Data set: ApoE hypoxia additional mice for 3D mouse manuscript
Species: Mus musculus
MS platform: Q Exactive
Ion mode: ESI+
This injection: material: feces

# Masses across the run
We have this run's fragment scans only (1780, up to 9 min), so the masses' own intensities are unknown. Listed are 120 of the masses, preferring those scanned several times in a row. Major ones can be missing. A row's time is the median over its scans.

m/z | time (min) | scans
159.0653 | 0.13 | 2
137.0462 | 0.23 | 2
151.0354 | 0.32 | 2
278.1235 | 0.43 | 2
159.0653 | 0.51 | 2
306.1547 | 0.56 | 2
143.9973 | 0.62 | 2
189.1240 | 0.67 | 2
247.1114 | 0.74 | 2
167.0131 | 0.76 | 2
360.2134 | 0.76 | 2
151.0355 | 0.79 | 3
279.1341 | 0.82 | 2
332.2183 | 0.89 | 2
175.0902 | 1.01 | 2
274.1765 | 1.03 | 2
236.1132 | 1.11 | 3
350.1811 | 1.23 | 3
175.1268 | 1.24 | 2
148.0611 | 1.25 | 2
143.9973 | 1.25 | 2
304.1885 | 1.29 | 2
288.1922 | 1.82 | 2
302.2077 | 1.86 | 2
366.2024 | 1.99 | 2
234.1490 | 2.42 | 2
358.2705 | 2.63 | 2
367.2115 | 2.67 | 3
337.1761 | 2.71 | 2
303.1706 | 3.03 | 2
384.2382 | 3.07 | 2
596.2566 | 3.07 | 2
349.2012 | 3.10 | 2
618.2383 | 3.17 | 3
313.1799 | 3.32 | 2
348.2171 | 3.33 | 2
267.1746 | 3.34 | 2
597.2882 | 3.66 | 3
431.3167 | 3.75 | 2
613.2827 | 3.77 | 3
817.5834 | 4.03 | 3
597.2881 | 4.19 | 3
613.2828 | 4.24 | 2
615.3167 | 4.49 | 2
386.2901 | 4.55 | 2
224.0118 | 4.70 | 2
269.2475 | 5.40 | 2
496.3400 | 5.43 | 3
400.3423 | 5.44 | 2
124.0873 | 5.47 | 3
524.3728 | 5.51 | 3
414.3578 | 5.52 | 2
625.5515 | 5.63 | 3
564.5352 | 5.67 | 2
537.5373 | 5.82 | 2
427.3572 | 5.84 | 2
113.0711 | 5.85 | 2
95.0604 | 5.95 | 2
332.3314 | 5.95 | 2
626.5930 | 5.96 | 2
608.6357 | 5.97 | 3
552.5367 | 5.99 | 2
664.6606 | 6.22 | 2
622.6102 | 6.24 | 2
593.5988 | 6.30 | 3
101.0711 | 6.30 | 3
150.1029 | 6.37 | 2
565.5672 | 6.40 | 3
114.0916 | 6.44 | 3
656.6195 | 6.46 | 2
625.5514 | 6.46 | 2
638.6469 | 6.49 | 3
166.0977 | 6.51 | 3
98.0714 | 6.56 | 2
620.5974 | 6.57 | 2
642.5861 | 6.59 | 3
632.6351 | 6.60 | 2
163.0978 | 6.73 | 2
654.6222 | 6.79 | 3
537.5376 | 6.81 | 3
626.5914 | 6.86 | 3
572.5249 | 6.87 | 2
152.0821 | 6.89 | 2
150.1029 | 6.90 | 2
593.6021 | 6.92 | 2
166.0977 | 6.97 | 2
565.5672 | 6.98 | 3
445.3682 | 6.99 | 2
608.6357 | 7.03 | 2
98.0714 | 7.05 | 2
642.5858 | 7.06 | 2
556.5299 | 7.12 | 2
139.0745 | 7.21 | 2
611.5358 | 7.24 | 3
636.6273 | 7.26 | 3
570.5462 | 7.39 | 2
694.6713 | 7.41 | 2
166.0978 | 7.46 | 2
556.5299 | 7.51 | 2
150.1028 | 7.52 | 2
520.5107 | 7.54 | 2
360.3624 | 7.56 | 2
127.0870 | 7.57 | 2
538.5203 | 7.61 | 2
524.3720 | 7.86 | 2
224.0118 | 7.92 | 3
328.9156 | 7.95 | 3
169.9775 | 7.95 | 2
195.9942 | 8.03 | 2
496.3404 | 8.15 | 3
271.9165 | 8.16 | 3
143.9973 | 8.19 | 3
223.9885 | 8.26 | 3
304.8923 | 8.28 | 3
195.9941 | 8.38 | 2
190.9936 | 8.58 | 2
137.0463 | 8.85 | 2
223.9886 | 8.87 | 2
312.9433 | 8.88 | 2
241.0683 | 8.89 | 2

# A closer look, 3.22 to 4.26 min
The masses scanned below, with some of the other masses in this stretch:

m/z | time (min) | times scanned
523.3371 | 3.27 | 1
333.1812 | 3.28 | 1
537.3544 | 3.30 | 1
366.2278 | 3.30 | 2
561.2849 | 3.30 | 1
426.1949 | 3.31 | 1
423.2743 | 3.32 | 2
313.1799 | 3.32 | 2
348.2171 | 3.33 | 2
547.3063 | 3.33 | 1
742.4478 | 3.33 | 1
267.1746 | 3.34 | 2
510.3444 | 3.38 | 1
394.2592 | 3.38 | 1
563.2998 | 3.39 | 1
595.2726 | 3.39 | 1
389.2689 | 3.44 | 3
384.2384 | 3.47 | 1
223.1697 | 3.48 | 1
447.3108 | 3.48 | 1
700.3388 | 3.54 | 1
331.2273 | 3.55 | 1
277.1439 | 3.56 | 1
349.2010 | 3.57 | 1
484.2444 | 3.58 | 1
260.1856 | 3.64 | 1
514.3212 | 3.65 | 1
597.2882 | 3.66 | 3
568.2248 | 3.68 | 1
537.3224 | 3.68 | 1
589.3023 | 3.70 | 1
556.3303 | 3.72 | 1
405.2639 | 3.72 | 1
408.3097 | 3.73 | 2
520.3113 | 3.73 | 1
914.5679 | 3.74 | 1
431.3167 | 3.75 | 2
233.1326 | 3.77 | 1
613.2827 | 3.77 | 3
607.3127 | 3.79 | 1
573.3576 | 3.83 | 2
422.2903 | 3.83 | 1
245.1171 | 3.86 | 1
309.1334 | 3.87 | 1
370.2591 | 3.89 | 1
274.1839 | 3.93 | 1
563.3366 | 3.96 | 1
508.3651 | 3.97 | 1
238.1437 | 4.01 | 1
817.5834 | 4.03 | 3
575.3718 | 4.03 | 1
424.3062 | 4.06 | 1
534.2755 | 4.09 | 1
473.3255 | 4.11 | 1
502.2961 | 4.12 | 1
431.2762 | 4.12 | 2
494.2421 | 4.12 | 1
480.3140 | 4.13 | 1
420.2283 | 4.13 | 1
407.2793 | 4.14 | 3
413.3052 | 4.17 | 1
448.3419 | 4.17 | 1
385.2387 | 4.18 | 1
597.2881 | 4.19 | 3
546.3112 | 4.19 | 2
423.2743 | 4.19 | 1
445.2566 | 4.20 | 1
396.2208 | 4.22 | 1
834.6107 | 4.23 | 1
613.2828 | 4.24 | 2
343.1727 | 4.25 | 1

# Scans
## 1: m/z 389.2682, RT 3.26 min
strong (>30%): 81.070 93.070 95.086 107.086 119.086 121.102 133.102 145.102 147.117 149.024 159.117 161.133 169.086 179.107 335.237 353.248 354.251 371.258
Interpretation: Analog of 9-acetyl-17-hydroxy-10,14-dimethyl-20-oxahexacyclo[11.9.0.0<2,10>.0<4,9>.0<14, 19>.0<19,21>]docosane (CC(=O)C12CCCCC1CC1C3CC4OC45CC(O)CCC5(C)C3CCC12C); mass difference +1.9793, +O -CH2. Ion C24H37O4+, neutral C24H36O4. Treat the relationship as a lead only.
Fragment ions: 81.070 C6H9+; 93.070 C7H9+; 95.086 C7H11+; 107.086 C8H11+; 119.086 C9H11+; 121.102 C9H13+; 133.102 C10H13+; 145.102 C11H13+; 147.117 C11H15+; 159.117 C12H15+; 161.133 C12H17+; 179.107 C11H15O2+; 335.237 C24H31O+ loss of 3 H2O; 353.248 C24H33O2+ loss of 2 H2O; 371.258 C24H35O3+ loss of H2O

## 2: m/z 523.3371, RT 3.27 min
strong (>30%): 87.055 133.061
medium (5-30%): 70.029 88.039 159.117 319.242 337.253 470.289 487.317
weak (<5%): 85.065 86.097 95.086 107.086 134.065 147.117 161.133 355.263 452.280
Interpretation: Ion C28H47N2O7+, likely [M+H]+ of C28H46N2O7; structure open.
Fragment ions: 70.029 C3H4NO+; 86.097 C5H12N+; 87.055 C3H7N2O+; 88.039 C3H6NO2+; 95.086 C7H11+; 133.061 C4H9N2O3+; 159.117 C12H15+; 452.280 C28H38NO4+; 487.317 C28H43N2O5+ loss of 2 H2O

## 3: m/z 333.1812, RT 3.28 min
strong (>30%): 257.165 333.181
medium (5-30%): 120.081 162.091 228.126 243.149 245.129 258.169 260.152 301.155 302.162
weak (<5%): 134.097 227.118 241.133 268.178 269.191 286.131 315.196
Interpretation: Ion C18H25N2O4+, likely [M+H]+ of C18H24N2O4; structure open.
Fragment ions: 120.081 C8H10N+; 162.091 C10H12NO+ loss of C8H13NO3; 243.149 C15H19N2O+ loss of C3H6O3; 245.129 C14H17N2O2+ loss of C4H8O2; 257.165 C16H21N2O+ loss of C2H4O3; 301.155 C17H21N2O3+ loss of CH4O; 333.181 precursor

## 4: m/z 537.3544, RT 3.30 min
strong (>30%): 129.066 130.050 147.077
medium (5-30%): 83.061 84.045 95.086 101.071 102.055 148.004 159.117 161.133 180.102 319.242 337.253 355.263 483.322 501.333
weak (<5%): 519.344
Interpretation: Neutral formula C29H48N2O7 ([M+H]+); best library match Gln-CA, SMILES CC(CCC(=O)NC(CCC(N)=O)C(=O)O)C1CCC2C3C(O)CC4CC(O)CCC4(C)C3CC(O)C12C. Alternative with the same formula: Gln-aMCA (CC(CCC(=O)NC(CCC(N)=O)C(=O)O)C1CCC2C3C(O)C(O)C4CC(O)CCC4(C)C3CCC12C).
Fragment ions: 83.061 C4H7N2+; 84.045 C4H6NO+; 95.086 C7H11+; 101.071 C4H9N2O+; 102.055 C4H8NO2+; 129.066 C5H9N2O2+; 130.050 C5H8NO3+; 147.077 C5H11N2O3+; 159.117 C12H15+; 161.133 C12H17+; 355.263 C24H35O2+ loss of C5H14N2O5; 483.322 C29H43N2O4+ loss of 3 H2O; 501.333 C29H45N2O5+ loss of 2 H2O; 519.344 C29H47N2O6+ loss of H2O

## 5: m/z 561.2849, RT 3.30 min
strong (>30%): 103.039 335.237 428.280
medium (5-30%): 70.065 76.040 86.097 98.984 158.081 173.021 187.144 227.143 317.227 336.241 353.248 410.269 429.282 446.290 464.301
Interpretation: Ion C26H45N2O9S+, likely [M+NH4]+ of C26H41NO9S; structure open.
Fragment ions: 70.065 C4H8N+; 76.040 C2H6NO2+; 86.097 C5H12N+; 103.039 C4H7O3+; 158.081 C7H12NO3+; 187.144 C9H19N2O2+; 227.143 C16H19O+; 464.301 C26H42NO6+ loss of H3NO3S
Structure candidates for C26H41NO9S [M+NH4]+, most likely first: CC(CCC(=O)NCC(=O)O)C1CCC2C3C(=O)CC4CC(OS(=O)(=O)O)CCC4(C)C3CC(O)C12C (in silico): 0.10; CC(CCC(=O)NCC(=O)O)C1CCC2C3C(=O)CC4CC(O)CCC4(C)C3CC(OS(=O)(=O)O)C12C (in silico): 0.03; something else: 0.87

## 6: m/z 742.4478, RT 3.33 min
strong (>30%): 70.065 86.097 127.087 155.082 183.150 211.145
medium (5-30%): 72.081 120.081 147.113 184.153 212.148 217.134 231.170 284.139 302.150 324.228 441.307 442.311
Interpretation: Ion C38H60N7O8+, likely [M+H]+ of C38H59N7O8; structure open.
Fragment ions: 70.065 C4H8N+; 72.081 C4H10N+; 86.097 C5H12N+; 120.081 C8H10N+; 127.087 C6H11N2O+; 147.113 C6H15N2O2+; 155.082 C7H11N2O2+; 183.150 C10H19N2O+; 211.145 C11H19N2O2+; 217.134 C13H17N2O+; 231.170 C11H23N2O3+; 284.139 C16H18N3O2+; 302.150 C16H20N3O3+; 324.228 C17H30N3O3+; 441.307 C22H41N4O5+
Structure candidates for C38H59N7O8 [M+H]+, most likely first: CCC(C)C(NC(=O)C(NC(=O)C1CCCN1C(=O)C(Cc1ccccc1)NC(=O)C1CCCN1C(=O)CN)C(C)CC)C(=O)NC(C(=O)O)C(C)C: 0.48; CCC(C)C(NC(=O)C1CCCN1C(=O)C(Cc1ccccc1)NC(=O)C1CCCN1C(=O)CN)C(=O)NC(CC(C)C)C(=O)NC(C(=O)O)C(C)C: 0.12; something else: 0.40

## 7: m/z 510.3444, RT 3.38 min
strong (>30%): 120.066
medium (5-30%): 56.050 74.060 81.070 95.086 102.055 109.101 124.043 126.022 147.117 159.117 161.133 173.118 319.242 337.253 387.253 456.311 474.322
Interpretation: Ion C28H48NO7+, likely [M+H]+ of C28H47NO7; structure open. Likely class: Steroids and steroid derivatives.
Fragment ions: 56.050 C3H6N+; 74.060 C3H8NO+; 81.070 C6H9+; 95.086 C7H11+; 102.055 C4H8NO2+; 109.101 C8H13+; 120.066 C4H10NO3+; 147.117 C11H15+; 159.117 C12H15+; 161.133 C12H17+; 173.118 C9H17O3+; 456.311 C28H42NO4+ loss of 3 H2O; 474.322 C28H44NO5+ loss of 2 H2O
Structure candidates for C28H47NO7 [M+H]+, most likely first: Thr-bMCA, CC(O)C(NC(=O)CCC(C)C1CCC2C3C(O)C(O)C4CC(O)CCC4(C)C3CCC12C)C(=O)O (in silico): 0.08; Thr-CA, CC(O)C(NC(=O)CCC(C)C1CCC2C3C(O)CC4CC(O)CCC4(C)C3CC(O)C12C)C(=O)O: 0.05; something else: 0.87

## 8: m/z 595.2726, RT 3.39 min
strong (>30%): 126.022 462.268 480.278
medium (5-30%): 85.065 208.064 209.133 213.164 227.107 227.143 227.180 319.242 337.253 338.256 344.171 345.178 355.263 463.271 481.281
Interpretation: The ion is C26H47N2O9S2+. Another ion of the same compound would help confirm this.
Fragment ions: 85.065 C5H9O+; 126.022 C2H8NO3S+; 208.064 C7H14NO4S+; 213.164 C16H21+; 227.143 C16H19O+; 227.180 C17H23+; 355.263 C24H35O2+

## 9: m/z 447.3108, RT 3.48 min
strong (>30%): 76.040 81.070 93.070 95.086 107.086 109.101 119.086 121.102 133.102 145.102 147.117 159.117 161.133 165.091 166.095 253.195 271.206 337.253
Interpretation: The ion is C27H43O5+.
Fragment ions: 81.070 C6H9+; 93.070 C7H9+; 95.086 C7H11+; 107.086 C8H11+; 109.101 C8H13+; 119.086 C9H11+; 121.102 C9H13+; 133.102 C10H13+; 145.102 C11H13+; 147.117 C11H15+; 159.117 C12H15+; 161.133 C12H17+; 165.091 C10H13O2+; 253.195 C19H25+ loss of C8H18O5; 271.206 C19H27O+ loss of C8H16O4; 337.253 C24H33O+

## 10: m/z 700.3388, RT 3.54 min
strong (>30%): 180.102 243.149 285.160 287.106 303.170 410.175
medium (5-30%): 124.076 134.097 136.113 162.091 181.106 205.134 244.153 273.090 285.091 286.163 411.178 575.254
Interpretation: Ion C35H50N5O8S+, likely [M+H]+ of C35H49N5O8S; structure open.
Fragment ions: 124.076 C7H10NO+; 134.097 C9H12N+; 136.113 C9H14N+; 162.091 C10H12NO+; 180.102 C10H14NO2+; 205.134 C12H17N2O+; 243.149 C15H19N2O+; 273.090 C11H17N2O4S+; 303.170 C17H23N2O3+; 410.175 C19H28N3O5S+; 575.254 C28H39N4O7S+ loss of C7H11NO
Structure candidates for C35H49N5O8S [M+H]+, most likely first: CCC1=C(C)C(Cc2[nH]c(Cc3[nH]c(CC4NC(=O)C(C)=C4CC)c(C)c3CCC(=O)O)c(CCC(=O)NCCS(=O)(=O)O)c2C)NC1=O (in silico): 0.06; CCC1=C(C)C(Cc2[nH]c(Cc3[nH]c(CC4NC(=O)C(C)=C4CC)c(C)c3CCC(=O)NCCS(=O)(=O)O)c(CCC(=O)O)c2C)NC1=O (in silico): 0.05; something else: 0.89

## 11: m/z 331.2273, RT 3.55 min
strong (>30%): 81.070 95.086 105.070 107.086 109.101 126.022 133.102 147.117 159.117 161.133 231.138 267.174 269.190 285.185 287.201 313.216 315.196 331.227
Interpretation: The ion is C21H31O3+.
Fragment ions: 81.070 C6H9+; 95.086 C7H11+; 105.070 C8H9+; 107.086 C8H11+; 109.101 C8H13+; 133.102 C10H13+ loss of C11H18O3; 147.117 C11H15+ loss of C10H16O3; 159.117 C12H15+ loss of C9H16O3; 161.133 C12H17+ loss of C9H14O3; 231.138 C15H19O2+ loss of C6H12O; 267.174 C19H23O+; 269.190 C19H25O+ loss of C2H6O2; 285.185 C19H25O2+ loss of C2H6O; 287.201 C19H27O2+ loss of C2H4O; 313.216 C21H29O2+ loss of H2O; 315.196 C20H27O3+ loss of CH4; 331.227 precursor

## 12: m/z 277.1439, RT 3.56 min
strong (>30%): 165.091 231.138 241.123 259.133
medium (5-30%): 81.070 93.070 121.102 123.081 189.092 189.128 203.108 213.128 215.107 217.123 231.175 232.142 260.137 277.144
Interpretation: The ion is C16H21O4+.
Fragment ions: 81.070 C6H9+ loss of C10H12O4; 93.070 C7H9+ loss of C9H12O4; 121.102 C9H13+ loss of C7H8O4; 123.081 C8H11O+ loss of C8H10O3; 165.091 C10H13O2+ loss of C6H8O2; 189.092 C12H13O2+ loss of C4H8O2; 189.128 C13H17O+ loss of C3H4O3; 203.108 C13H15O2+ loss of C3H6O2; 213.128 C15H17O+ loss of CH2O2 + H2O; 215.107 C14H15O2+ loss of C2H6O2; 217.123 C14H17O2+ loss of C2H4O2; 231.138 C15H19O2+ loss of CH2O2; 241.123 C16H17O2+ loss of 2 H2O; 259.133 C16H19O3+ loss of H2O; 277.144 precursor
Structure candidates, most likely first: CC1=C(C)C(=O)C(CCC2(C)CCC(=O)O2)=C(C)C1=O as [M+H]+: 0.17; Tocopheronic acid, CC1=C(C)C(=O)C(CCC(C)(O)CCC(=O)O)=C(C)C1=O as [M+H-H2O]+: 0.11; CC(=CCC1=C(C)C(=O)C(C)=C(C)C1=O)CCC(=O)O as [M+H]+: 0.09; something else: 0.63

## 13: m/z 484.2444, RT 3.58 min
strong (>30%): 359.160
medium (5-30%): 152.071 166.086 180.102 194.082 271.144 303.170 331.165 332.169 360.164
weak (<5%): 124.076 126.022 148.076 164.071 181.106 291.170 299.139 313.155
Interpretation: Ion C26H34N3O6+, likely [M+H]+ of C26H33N3O6; structure open.
Fragment ions: 152.071 C8H10NO2+; 166.086 C9H12NO2+; 180.102 C10H14NO2+; 194.082 C10H12NO3+; 271.144 C16H19N2O2+; 303.170 C17H23N2O3+ loss of C9H11NO3; 331.165 C18H23N2O4+ loss of C8H11NO2; 359.160 C19H23N2O5+ loss of C7H11NO

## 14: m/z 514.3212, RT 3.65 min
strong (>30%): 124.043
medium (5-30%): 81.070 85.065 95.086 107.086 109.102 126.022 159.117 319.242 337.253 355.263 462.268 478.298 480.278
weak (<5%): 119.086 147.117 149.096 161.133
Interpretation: Ion formula probably C27H48NO6S+.
Fragment ions: 81.070 C6H9+; 85.065 C5H9O+; 95.086 C7H11+; 107.086 C8H11+; 109.102 C8H13+; 119.086 C9H11+; 124.043 C3H10NO2S+; 126.022 C2H8NO3S+; 147.117 C11H15+; 149.096 C10H13O+; 159.117 C12H15+; 161.133 C12H17+; 319.242 C24H31+; 337.253 C24H33O+; 355.263 C24H35O2+; 462.268 C26H40NO4S+; 478.298 C27H44NO4S+ loss of 2 H2O; 480.278 C26H42NO5S+
Structure candidates for C27H47NO6S [M+H]+, most likely first: CC(CCC(=O)NCCS(C)(=O)=O)C1CCC2C3C(O)C(O)C4CC(O)CCC4(C)C3CCC12C (in silico): 0.12; something else: 0.88

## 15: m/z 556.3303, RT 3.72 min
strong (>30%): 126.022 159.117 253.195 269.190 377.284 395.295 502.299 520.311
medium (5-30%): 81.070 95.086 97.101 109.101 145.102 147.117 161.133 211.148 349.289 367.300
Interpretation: Ion C29H50NO7S+, likely [M+H]+ of C29H49NO7S; structure open.
Fragment ions: 81.070 C6H9+; 95.086 C7H11+; 97.101 C7H13+; 109.101 C8H13+; 126.022 C2H8NO3S+; 145.102 C11H13+; 147.117 C11H15+; 159.117 C12H15+; 161.133 C12H17+; 211.148 C16H19+; 253.195 C19H25+; 269.190 C19H25O+; 349.289 C26H37+; 367.300 C26H39O+; 377.284 C27H37O+; 395.295 C27H39O2+; 502.299 C29H44NO4S+ loss of 3 H2O; 520.311 C29H46NO5S+ loss of 2 H2O

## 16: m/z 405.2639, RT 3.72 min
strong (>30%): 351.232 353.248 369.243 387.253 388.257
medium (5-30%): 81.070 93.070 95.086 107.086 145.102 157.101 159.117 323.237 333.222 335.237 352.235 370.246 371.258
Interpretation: The ion is C24H37O5+. Possibly formed in the source.
Fragment ions: 81.070 C6H9+; 93.070 C7H9+; 95.086 C7H11+; 107.086 C8H11+; 145.102 C11H13+; 157.101 C12H13+; 159.117 C12H15+; 323.237 C23H31O+; 333.222 C24H29O+; 351.232 C24H31O2+ loss of 3 H2O; 369.243 C24H33O3+ loss of 2 H2O; 387.253 C24H35O4+ loss of H2O

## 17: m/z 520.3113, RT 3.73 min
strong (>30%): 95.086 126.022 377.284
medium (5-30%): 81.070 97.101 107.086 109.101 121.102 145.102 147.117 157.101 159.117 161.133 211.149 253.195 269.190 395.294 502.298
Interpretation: Level 4: C29H46NO5S+.
Fragment ions: 81.070 C6H9+; 95.086 C7H11+; 97.101 C7H13+; 107.086 C8H11+; 109.101 C8H13+; 121.102 C9H13+; 126.022 C2H8NO3S+; 145.102 C11H13+; 147.117 C11H15+; 157.101 C12H13+; 159.117 C12H15+; 161.133 C12H17+; 211.149 C16H19+; 253.195 C19H25+; 269.190 C19H25O+; 377.284 C27H37O+; 395.294 C27H39O2+ loss of C2H7NO3S; 502.298 C29H44NO4S+ loss of H2O

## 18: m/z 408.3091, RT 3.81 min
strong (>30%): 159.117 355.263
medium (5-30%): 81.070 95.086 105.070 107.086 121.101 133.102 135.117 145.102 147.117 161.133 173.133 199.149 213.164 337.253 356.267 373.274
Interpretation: The ion is C24H42NO4+.
Fragment ions: 81.070 C6H9+; 95.086 C7H11+; 105.070 C8H9+; 107.086 C8H11+; 121.101 C9H13+; 133.102 C10H13+; 135.117 C10H15+; 145.102 C11H13+; 147.117 C11H15+; 159.117 C12H15+; 161.133 C12H17+; 173.133 C13H17+; 199.149 C15H19+; 213.164 C16H21+; 337.253 C24H33O+; 355.263 C24H35O2+ loss of 2 H2O + NH3; 373.274 C24H37O3+ loss of H2O + NH3
Structure candidates for C24H38O4 [M+NH4]+, most likely first: Apocholic acid, CC(CCC(=O)O)C1CCC2=C3CCC4CC(O)CCC4(C)C3CC(O)C21C: 0.37; 7alpha-hydroxy-3-oxo-5beta-cholan-24-oate, CC(CCC(=O)O)C1CCC2C3C(O)CC4CC(=O)CCC4(C)C3CCC12C: 0.07; something else: 0.56

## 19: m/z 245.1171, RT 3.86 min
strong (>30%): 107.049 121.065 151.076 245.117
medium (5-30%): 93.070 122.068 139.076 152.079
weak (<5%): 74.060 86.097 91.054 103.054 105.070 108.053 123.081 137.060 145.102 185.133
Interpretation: The ion is C15H17O3+. Likely class: Stilbenes.
Fragment ions: 91.054 C7H7+ loss of C8H10O3; 93.070 C7H9+ loss of C8H8O3; 107.049 C7H7O+ loss of C8H10O2; 121.065 C8H9O+ loss of C7H8O2; 123.081 C8H11O+ loss of C7H6O2; 137.060 C8H9O2+ loss of C7H8O; 139.076 C8H11O2+ loss of C7H6O; 151.076 C9H11O2+ loss of C6H6O; 245.117 precursor

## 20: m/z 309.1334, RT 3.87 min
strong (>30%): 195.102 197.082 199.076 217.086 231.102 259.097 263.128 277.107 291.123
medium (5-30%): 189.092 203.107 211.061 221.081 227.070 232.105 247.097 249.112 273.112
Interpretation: Ion C16H21O6+, likely [M+H]+ of C16H20O6; structure open.
Fragment ions: 189.092 C12H13O2+ loss of C4H8O4; 195.102 C11H15O3+ loss of C5H6O3; 197.082 C10H13O4+ loss of C6H8O2; 199.076 C13H11O2+; 203.107 C13H15O2+ loss of C3H6O4; 211.061 C10H11O5+ loss of C6H10O; 217.086 C13H13O3+ loss of C3H8O3; 221.081 C12H13O4+ loss of C4H8O2; 227.070 C14H11O3+; 231.102 C14H15O3+ loss of C2H6O3; 247.097 C14H15O4+ loss of C2H6O2; 249.112 C14H17O4+ loss of C2H4O2; 259.097 C15H15O4+; 263.128 C15H19O4+ loss of CH2O2; 273.112 C16H17O4+ loss of 2 H2O; 277.107 C15H17O5+ loss of CH4O; 291.123 C16H19O5+ loss of H2O

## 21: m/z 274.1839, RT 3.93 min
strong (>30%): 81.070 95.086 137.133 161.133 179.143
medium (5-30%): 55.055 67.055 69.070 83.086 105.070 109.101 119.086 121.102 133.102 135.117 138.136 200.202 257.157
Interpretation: The ion is C14H28NO2S+.
Fragment ions: 55.055 C4H7+; 67.055 C5H7+; 69.070 C5H9+; 81.070 C6H9+ loss of C8H19NO2S; 83.086 C6H11+ loss of C8H17NO2S; 95.086 C7H11+ loss of C7H17NO2S; 105.070 C8H9+; 109.101 C8H13+ loss of C6H15NO2S; 119.086 C9H11+; 121.102 C9H13+; 133.102 C10H13+; 135.117 C10H15+; 137.133 C10H17+ loss of C4H11NO2S; 161.133 C12H17+; 179.143 C12H19O+; 200.202 C12H26NO+ loss of C2H2OS; 257.157 C14H25O2S+ loss of NH3

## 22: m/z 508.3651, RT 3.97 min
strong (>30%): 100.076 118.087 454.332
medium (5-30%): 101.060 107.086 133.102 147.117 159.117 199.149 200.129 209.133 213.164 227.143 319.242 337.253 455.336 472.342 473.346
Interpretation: Ion C29H50NO6+, likely [M+H]+ of C29H49NO6; structure open.
Fragment ions: 100.076 C5H10NO+; 101.060 C5H9O2+; 107.086 C8H11+; 118.087 C5H12NO2+; 133.102 C10H13+; 147.117 C11H15+; 159.117 C12H15+; 199.149 C15H19+; 200.129 C10H18NO3+; 209.133 C16H17+; 213.164 C16H21+; 227.143 C16H19O+; 454.332 C29H44NO3+ loss of 3 H2O; 472.342 C29H46NO4+ loss of 2 H2O

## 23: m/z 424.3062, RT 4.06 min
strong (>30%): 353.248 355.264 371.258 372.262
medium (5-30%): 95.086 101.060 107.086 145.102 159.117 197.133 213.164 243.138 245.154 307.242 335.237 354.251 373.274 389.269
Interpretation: [M+NH4]+ of C24H38O5; probably 3-Dehydrocholic acid, CC(CCC(=O)O)C1CCC2C3C(O)CC4CC(=O)CCC4(C)C3CC(O)C12C or a near isomer. Likely class: Steroids and steroid derivatives.
Fragment ions: 95.086 C7H11+; 101.060 C5H9O2+; 107.086 C8H11+; 145.102 C11H13+; 159.117 C12H15+; 197.133 C15H17+; 213.164 C16H21+; 307.242 C23H31+; 335.237 C24H31O+; 353.248 C24H33O2+; 371.258 C24H35O3+ loss of 2 H2O + NH3; 389.269 C24H37O4+ loss of H2O + NH3
Structure candidates for C24H38O5 [M+NH4]+, most likely first: 3-Dehydrocholic acid, CC(CCC(=O)O)C1CCC2C3C(O)CC4CC(=O)CCC4(C)C3CC(O)C12C: 0.38; something else: 0.62

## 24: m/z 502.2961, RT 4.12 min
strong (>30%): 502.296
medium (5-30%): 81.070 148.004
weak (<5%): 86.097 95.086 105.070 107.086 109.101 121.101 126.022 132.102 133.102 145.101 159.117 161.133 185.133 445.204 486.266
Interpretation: Ion C27H45NNaO4S+, likely [M+Na]+ of C27H45NO4S; structure open. Another ion of the same compound would help confirm this.
Fragment ions: 81.070 C6H9+; 86.097 C5H12N+; 95.086 C7H11+; 105.070 C8H9+; 107.086 C8H11+; 109.101 C8H13+; 121.101 C9H13+; 126.022 C2H8NO3S+; 132.102 C6H14NO2+; 133.102 C10H13+; 145.101 C11H13+; 148.004 C2H7NNaO3S+; 159.117 C12H15+; 161.133 C12H17+; 185.133 C14H17+; 486.266 C26H41NNaO4S+ loss of CH4; 502.296 precursor

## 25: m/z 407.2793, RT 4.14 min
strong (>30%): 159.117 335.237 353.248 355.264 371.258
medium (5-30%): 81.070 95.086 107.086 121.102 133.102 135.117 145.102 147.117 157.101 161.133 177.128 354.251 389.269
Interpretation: Elutes with scan 23, and the two masses fit one molecule, C24H38O5, as [M+NH4]+ there and [M+H]+ here. Without that clue: C24H38O5, [M+H]+: CC(CCC(=O)O)C1CCC2C3C(=O)C(O)C4CC(O)CCC4(C)C3CCC12C or an isomer (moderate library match).
Fragment ions: 81.070 C6H9+; 95.086 C7H11+; 107.086 C8H11+; 121.102 C9H13+; 133.102 C10H13+; 135.117 C10H15+; 145.102 C11H13+; 147.117 C11H15+; 157.101 C12H13+; 159.117 C12H15+; 161.133 C12H17+; 177.128 C12H17O+; 335.237 C24H31O+; 353.248 C24H33O2+ loss of 3 H2O; 371.258 C24H35O3+ loss of 2 H2O; 389.269 C24H37O4+ loss of H2O

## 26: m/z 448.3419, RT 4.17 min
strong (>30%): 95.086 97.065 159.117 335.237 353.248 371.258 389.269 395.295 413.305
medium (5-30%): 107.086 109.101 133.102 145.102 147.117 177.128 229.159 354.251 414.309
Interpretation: Ion formula probably C27H46NO4+.
Fragment ions: 95.086 C7H11+; 97.065 C6H9O+; 107.086 C8H11+; 109.101 C8H13+; 133.102 C10H13+; 145.102 C11H13+; 147.117 C11H15+; 159.117 C12H15+; 177.128 C12H17O+; 229.159 C16H21O+; 335.237 C24H31O+; 353.248 C24H33O2+; 371.258 C24H35O3+; 389.269 C24H37O4+ loss of C3H9N; 395.295 C27H39O2+ loss of 2 H2O + NH3; 413.305 C27H41O3+ loss of H2O + NH3
Structure candidates for C27H42O4 [M+NH4]+, most likely first: CC(C)OC(=O)CCC(C)C1CCC2C3C(=O)CC4CC(=O)CCC4(C)C3CCC12C: 0.17; CC(C)OC(=O)CCC(C)C1CCC2C3CC(=O)C4CC(=O)CCC4(C)C3CCC12C (in silico): 0.08; C=CCC1C(=O)C2C3CCC(C(C)CCC(=O)O)C3(C)CCC2C2(C)CCC(O)CC12: 0.07; something else: 0.68

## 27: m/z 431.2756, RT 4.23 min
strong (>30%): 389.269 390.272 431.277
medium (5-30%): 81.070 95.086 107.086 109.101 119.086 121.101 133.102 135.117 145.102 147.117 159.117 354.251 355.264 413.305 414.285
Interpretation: Ion formula probably C24H40NaO5+.
Fragment ions: 81.070 C6H9+; 95.086 C7H11+; 107.086 C8H11+; 109.101 C8H13+; 119.086 C9H11+; 121.101 C9H13+; 133.102 C10H13+; 135.117 C10H15+; 145.102 C11H13+; 147.117 C11H15+; 159.117 C12H15+; 355.264 C24H35O2+; 389.269 C24H37O4+; 431.277 precursor

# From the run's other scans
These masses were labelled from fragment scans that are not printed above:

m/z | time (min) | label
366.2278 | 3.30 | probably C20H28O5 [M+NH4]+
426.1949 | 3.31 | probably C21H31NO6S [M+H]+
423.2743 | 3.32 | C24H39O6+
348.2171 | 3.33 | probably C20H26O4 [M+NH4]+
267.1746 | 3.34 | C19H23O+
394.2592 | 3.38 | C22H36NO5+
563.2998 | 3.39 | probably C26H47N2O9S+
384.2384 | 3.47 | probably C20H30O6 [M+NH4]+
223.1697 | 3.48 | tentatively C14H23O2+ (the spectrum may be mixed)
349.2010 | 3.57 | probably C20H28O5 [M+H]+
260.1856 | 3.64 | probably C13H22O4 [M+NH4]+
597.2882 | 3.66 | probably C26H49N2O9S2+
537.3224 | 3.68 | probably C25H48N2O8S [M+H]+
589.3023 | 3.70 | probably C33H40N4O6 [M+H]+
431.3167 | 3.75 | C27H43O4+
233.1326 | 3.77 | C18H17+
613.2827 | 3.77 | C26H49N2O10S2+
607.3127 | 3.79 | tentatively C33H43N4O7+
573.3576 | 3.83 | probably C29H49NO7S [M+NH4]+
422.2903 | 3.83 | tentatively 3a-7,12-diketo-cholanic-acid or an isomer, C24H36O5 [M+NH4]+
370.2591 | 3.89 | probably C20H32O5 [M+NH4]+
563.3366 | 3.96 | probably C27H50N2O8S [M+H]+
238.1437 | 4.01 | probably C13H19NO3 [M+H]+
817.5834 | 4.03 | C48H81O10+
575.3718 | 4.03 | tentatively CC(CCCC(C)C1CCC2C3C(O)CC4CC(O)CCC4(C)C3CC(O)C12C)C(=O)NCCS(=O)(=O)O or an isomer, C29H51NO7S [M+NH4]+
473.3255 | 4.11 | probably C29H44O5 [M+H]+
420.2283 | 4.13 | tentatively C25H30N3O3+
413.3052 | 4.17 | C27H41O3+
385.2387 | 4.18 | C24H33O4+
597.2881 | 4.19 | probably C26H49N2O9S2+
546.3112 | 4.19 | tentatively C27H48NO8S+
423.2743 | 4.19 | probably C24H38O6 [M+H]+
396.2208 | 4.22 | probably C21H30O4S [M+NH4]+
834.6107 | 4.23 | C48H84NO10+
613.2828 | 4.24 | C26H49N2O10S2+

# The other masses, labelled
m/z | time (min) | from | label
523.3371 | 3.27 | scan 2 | probably C28H46N2O7 [M+H]+
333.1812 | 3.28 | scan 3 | probably C18H24N2O4 [M+H]+
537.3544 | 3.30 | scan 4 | putatively Gln-CA or an isomer, C29H48N2O7 [M+H]+
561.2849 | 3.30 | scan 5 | probably C26H41NO9S [M+NH4]+
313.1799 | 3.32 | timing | probably [M+H-2H2O]+ of the molecule that gives 366.2278 (C20H28O5)
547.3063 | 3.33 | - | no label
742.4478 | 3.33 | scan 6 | probably C38H59N7O8 [M+H]+
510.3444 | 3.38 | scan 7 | probably C28H47NO7 [M+H]+
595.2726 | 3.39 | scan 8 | probably C26H47N2O9S2+
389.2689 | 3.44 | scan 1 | C24H37O4+
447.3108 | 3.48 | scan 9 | C27H43O5+
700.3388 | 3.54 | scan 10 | probably C35H49N5O8S [M+H]+
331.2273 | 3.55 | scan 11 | C21H31O3+
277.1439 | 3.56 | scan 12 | C16H21O4+
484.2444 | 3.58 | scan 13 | probably C26H33N3O6 [M+H]+
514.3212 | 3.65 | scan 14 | tentatively C27H48NO6S+
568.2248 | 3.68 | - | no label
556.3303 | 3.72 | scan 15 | probably C29H49NO7S [M+H]+
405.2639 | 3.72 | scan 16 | C24H37O5+
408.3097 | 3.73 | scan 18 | C24H42NO4+
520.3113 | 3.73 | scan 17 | C29H46NO5S+
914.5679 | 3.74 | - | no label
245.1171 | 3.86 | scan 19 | C15H17O3+
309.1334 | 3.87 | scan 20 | probably C16H20O6 [M+H]+
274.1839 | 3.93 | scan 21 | C14H28NO2S+
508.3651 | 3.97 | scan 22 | probably C29H49NO6 [M+H]+
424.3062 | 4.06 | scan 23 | likely 3-Dehydrocholic acid or an isomer, C24H38O5 [M+NH4]+
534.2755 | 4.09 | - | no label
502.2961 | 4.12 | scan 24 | probably C27H45NO4S [M+Na]+
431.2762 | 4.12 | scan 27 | tentatively C24H40NaO5+
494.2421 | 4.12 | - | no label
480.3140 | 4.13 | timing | probably [M+H]+ of the molecule that gives 502.2961 (C27H45NO4S)
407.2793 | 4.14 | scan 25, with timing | tentatively CC(CCC(=O)O)C1CCC2C3C(=O)C(O)C4CC(O)CCC4(C)C3CCC12C or an isomer, C24H38O5 [M+H]+, though it may just be [M+H]+ of the molecule that gives 424.3062 (likely 3-Dehydrocholic acid or an isomer)
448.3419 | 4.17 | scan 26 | tentatively C27H46NO4+
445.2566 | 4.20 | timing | probably [M+Na]+ of the molecule that gives 423.2743 (C24H38O6)
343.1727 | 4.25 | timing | probably [M+H-2H2O]+ of the molecule that gives 396.2208 (C21H30O4S)

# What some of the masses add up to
- At 3.30 min, 2 masses probably come from one molecule, C20H28O5: 366.2278 [M+NH4]+ and 313.1799 [M+H-2H2O]+.
- At 4.12 min, 2 masses probably come from one molecule, C27H45NO4S: 502.2961 [M+Na]+ and 480.3140 [M+H]+.
- At 4.19 min, 2 masses probably come from one molecule, C24H38O6: 423.2743 [M+H]+ and 445.2566 [M+Na]+.
- At 4.22 min, 2 masses probably come from one molecule, C21H30O4S: 396.2208 [M+NH4]+ and 343.1727 [M+H-2H2O]+.